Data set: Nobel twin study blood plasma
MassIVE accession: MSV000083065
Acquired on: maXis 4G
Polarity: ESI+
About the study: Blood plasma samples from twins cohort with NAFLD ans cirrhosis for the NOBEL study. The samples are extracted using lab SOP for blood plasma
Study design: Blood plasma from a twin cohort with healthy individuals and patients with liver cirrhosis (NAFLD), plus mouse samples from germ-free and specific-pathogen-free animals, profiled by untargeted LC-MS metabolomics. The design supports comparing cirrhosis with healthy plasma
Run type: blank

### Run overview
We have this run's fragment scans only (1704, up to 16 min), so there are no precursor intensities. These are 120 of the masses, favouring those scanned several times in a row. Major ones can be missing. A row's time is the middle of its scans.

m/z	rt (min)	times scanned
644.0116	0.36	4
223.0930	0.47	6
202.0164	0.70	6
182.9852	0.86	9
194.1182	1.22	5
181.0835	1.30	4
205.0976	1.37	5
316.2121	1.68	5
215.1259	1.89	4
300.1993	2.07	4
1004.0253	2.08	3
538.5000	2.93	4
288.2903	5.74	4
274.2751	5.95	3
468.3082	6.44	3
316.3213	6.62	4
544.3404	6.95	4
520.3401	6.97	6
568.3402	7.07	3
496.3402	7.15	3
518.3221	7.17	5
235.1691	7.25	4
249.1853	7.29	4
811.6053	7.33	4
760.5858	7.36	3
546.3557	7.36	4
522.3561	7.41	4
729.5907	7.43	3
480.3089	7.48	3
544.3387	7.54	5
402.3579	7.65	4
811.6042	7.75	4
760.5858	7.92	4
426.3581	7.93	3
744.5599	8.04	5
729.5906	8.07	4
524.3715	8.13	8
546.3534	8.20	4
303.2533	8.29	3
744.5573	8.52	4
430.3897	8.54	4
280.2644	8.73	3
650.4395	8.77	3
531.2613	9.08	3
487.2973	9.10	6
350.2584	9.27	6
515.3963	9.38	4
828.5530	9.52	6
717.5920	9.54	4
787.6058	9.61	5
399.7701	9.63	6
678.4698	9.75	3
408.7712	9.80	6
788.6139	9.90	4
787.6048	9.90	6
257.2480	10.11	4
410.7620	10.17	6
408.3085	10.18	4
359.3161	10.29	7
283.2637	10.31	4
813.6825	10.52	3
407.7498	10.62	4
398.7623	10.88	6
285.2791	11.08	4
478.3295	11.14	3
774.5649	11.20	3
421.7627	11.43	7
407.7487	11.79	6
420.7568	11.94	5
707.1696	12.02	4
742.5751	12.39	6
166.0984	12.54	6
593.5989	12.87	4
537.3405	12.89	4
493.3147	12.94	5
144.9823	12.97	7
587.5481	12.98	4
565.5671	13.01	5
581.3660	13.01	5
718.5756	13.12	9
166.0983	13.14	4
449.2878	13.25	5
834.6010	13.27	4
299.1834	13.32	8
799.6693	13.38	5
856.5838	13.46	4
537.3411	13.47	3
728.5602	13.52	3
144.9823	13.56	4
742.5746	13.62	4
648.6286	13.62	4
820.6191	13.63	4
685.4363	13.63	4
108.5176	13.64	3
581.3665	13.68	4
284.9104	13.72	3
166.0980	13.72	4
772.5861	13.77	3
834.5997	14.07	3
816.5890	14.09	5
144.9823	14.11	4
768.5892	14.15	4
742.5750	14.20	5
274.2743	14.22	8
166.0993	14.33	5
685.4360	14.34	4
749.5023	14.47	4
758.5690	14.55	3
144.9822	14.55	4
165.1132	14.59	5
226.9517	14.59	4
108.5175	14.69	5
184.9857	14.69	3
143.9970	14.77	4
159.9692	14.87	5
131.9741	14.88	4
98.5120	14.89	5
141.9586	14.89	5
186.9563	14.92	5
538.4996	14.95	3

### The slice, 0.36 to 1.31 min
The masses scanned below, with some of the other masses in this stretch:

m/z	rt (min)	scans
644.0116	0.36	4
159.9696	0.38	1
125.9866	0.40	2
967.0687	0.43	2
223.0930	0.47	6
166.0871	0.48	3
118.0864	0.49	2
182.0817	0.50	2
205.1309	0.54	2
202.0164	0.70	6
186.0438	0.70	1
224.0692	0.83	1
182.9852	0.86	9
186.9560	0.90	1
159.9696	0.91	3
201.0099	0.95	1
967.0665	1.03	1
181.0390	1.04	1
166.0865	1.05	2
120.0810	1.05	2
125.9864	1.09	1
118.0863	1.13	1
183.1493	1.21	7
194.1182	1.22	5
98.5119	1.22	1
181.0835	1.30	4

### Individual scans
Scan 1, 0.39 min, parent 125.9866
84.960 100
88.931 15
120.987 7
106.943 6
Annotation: Likely inorganic or metal-containing ion. Confidence 0.65.

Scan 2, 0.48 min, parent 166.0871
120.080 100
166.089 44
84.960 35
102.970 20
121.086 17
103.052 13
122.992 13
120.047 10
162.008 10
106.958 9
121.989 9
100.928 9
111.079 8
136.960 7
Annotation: [M+H]+ of C9H11NO2; best candidate, uncertain: Phenylalanine, NC(Cc1ccccc1)C(=O)O. This spectrum alone may not be enough to confirm it. Confidence 0.55.
Assigned peaks:
120.080 C8H10N+ (CH2O2 lost)
Chance of each structure for C9H11NO2 [M+H]+:
Phenylalanine, NC(Cc1ccccc1)C(=O)O, p=0.55
none of these, p=0.45

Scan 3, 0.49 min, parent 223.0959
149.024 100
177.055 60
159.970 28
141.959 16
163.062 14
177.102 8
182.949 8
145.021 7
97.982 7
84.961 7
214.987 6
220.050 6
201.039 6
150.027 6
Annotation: [M+H]+ of C12H14O4; best candidate, uncertain: Diethyl phthalate, CCOC(=O)c1ccccc1C(=O)OCC. Confidence 0.58.
Assigned peaks:
177.055 C10H9O3+ (C2H6O lost)
149.024 C8H5O3+ (C4H10O lost)
Chance of each structure for C12H14O4 [M+H]+:
Diethyl phthalate, CCOC(=O)c1ccccc1C(=O)OCC, p=0.58
none of these, p=0.42

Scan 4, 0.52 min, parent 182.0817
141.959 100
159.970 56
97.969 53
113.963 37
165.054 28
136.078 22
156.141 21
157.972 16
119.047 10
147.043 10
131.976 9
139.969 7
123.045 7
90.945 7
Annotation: Best ion formula, uncertain: C9H12NO3+. Much of the strong signal is not assigned to this ion.

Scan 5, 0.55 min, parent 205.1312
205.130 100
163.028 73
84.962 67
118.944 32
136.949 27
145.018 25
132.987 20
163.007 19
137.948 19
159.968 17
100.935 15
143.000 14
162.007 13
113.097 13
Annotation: Best ion formula, uncertain: C10H18N2NaO+. Another ion of the same compound would help confirm this. Much of the strong signal is not assigned to this ion.

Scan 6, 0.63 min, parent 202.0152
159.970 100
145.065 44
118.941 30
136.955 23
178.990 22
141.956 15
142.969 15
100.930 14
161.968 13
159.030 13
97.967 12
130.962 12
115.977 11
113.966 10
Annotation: Likely inorganic or metal-containing ion. Confidence 0.65.

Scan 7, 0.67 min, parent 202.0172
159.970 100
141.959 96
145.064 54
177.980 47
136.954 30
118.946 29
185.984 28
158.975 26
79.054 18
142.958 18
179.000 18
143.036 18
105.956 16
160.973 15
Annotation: Best ion formula, uncertain: C7H8NO4S+.

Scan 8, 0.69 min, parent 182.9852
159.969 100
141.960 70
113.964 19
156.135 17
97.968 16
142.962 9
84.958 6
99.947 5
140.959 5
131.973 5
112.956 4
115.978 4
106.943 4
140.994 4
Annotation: Likely inorganic or metal-containing ion. Confidence 0.80.

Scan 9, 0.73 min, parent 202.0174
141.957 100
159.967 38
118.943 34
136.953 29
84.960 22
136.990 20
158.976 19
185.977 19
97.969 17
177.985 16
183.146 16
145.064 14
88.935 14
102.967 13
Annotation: Likely inorganic or metal-containing ion. Confidence 0.65.

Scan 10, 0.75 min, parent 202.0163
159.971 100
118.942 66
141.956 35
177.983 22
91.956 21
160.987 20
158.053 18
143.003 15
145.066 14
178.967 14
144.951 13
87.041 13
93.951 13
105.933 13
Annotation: Likely inorganic or metal-containing ion. Confidence 0.65.

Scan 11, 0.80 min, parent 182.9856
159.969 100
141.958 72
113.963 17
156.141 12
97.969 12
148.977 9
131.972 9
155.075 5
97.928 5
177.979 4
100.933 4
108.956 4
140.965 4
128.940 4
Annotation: Likely inorganic or metal-containing ion. Confidence 0.80.

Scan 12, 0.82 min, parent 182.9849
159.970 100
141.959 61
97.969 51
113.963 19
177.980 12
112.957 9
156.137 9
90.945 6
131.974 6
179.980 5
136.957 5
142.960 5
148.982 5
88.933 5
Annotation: Likely inorganic or metal-containing ion. Confidence 0.80.

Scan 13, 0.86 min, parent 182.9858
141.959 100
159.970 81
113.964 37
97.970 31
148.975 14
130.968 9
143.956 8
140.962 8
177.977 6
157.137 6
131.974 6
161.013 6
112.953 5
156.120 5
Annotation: Likely inorganic or metal-containing ion. Confidence 0.80.

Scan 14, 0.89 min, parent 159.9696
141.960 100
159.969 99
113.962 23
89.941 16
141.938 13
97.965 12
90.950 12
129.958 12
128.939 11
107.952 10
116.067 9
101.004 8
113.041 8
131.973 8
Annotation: Likely inorganic or metal-containing ion. Confidence 0.65.

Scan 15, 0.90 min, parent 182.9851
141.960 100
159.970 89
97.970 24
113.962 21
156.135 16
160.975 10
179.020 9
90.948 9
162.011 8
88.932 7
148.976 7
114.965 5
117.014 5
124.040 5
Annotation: Likely inorganic or metal-containing ion. Confidence 0.80.

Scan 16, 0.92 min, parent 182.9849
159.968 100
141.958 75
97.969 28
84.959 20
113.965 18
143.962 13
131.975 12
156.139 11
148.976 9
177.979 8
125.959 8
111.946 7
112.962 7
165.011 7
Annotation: Likely inorganic or metal-containing ion. Confidence 0.80.

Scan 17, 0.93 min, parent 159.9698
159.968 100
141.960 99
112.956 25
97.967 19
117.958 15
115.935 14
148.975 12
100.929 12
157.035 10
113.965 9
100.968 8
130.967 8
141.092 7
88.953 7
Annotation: Mass differences fit H2O to 141.960. Formula: undetermined. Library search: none.

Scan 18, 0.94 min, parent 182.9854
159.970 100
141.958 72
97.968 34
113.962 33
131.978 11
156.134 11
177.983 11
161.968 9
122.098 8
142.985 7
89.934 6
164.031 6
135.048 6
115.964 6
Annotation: Likely inorganic or metal-containing ion. Confidence 0.80.

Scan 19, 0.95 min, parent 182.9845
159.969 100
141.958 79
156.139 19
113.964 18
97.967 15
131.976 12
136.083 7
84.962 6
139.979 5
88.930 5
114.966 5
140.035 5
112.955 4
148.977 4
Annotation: Likely inorganic or metal-containing ion. Confidence 0.80.

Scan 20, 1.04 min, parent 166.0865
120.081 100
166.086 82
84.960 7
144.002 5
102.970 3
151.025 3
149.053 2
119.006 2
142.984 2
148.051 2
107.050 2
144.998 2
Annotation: [M+H]+ of C9H11NO2, probably Phenylalanine, NC(Cc1ccccc1)C(=O)O. This scan alone may not settle the call. Confidence 0.85.
Assigned peaks:
166.086 precursor
120.081 C8H10N+ phenylalanine immonium
Chance of each structure for C9H11NO2 [M+H]+:
Phenylalanine, NC(Cc1ccccc1)C(=O)O, p=0.85
none of these, p=0.15

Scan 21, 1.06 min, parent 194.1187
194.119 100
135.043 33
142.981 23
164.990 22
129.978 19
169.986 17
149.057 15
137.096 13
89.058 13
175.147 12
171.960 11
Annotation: Best ion formula, uncertain: C11H16NO2+. This scan alone may not settle the call.

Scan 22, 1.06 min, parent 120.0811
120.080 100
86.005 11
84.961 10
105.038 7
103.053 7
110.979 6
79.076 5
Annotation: Best ion formula, uncertain: C8H10N+. This scan alone may not settle the call.

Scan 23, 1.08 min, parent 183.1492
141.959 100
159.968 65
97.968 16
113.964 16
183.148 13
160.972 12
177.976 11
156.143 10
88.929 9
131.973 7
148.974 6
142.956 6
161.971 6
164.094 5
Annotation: Likely inorganic or metal-containing ion. Confidence 0.80.

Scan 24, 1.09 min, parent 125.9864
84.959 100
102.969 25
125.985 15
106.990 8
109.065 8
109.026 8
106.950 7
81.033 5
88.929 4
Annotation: Probably not a sample metabolite as such: calcium adduct ion, CaC3H4NO2+. Confidence 0.65.

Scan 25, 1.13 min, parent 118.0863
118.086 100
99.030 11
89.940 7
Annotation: Best ion formula, uncertain: C5H12NO2+. This scan alone may not settle the call.

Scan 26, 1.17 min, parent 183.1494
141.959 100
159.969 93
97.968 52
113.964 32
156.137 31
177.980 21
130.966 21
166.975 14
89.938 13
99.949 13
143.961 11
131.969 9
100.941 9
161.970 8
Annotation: Likely inorganic or metal-containing ion. This scan alone may not settle the call. Confidence 0.78.

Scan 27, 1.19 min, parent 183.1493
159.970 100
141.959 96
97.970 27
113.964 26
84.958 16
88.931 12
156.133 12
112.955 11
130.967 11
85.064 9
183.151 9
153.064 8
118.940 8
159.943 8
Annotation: Likely inorganic or metal-containing ion. This scan alone may not settle the call. Confidence 0.78.

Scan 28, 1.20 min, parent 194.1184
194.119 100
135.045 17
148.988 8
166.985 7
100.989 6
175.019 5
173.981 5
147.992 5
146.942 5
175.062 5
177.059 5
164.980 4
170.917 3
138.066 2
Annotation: Best ion formula, uncertain: C11H16NO2+. This scan alone may not settle the call.

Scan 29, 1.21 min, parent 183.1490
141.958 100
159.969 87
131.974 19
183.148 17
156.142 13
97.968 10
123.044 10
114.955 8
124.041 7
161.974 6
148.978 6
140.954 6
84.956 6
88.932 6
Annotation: Likely inorganic or metal-containing ion. This scan alone may not settle the call. Confidence 0.78.

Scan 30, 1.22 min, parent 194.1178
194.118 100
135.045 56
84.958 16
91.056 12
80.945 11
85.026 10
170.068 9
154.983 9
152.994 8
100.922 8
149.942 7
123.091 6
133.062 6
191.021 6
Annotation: Ion formula C11H16NO2+; adduct and structure open.

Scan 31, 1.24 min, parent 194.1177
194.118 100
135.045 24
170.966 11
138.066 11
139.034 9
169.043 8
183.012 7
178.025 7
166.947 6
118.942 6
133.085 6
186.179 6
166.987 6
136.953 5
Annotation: Best ion formula, uncertain: C11H16NO2+.

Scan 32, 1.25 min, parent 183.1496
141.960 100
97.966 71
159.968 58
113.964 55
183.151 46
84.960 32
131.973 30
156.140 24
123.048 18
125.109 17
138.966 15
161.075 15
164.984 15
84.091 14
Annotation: Likely inorganic or metal-containing ion. This scan alone may not settle the call. Confidence 0.78.

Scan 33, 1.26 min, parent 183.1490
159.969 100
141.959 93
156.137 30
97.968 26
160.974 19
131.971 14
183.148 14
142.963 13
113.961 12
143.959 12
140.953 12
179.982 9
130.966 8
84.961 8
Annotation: Likely inorganic or metal-containing ion. Confidence 0.80.

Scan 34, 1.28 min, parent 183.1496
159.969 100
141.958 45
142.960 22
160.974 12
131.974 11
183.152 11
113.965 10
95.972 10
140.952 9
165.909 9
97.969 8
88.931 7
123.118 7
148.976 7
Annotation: Likely inorganic or metal-containing ion. This scan alone may not settle the call. Confidence 0.78.

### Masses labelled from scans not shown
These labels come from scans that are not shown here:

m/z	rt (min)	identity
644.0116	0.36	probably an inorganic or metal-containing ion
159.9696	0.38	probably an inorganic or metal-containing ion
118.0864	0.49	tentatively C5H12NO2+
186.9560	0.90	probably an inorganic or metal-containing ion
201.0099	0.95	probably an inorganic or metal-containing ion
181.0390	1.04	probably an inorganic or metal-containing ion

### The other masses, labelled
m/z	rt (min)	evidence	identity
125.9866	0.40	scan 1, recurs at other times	probably an inorganic or metal-containing ion (perhaps background, or a peak's tail)
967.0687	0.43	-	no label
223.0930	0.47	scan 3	tentatively Diethyl phthalate, C12H14O4 [M+H]+, usually a lab contaminant
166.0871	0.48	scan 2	tentatively Phenylalanine, C9H11NO2 [M+H]+
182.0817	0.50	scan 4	tentatively C9H12NO3+ (the spectrum may be mixed)
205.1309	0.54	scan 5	tentatively C10H18N2NaO+ (the spectrum may be mixed)
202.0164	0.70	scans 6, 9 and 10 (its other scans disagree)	probably an inorganic or metal-containing ion
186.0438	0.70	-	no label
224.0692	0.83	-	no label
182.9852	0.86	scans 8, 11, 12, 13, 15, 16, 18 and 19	probably an inorganic or metal-containing ion
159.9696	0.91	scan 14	probably an inorganic or metal-containing ion
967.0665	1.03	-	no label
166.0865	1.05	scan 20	likely Phenylalanine, C9H11NO2 [M+H]+
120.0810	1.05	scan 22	tentatively C8H10N+
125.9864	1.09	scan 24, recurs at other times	probably a calcium adduct ion (perhaps background, or a peak's tail)
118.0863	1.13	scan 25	tentatively C5H12NO2+
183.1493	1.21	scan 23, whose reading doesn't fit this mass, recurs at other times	no label (perhaps background, or a peak's tail)
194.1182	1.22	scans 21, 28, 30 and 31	tentatively C11H16NO2+
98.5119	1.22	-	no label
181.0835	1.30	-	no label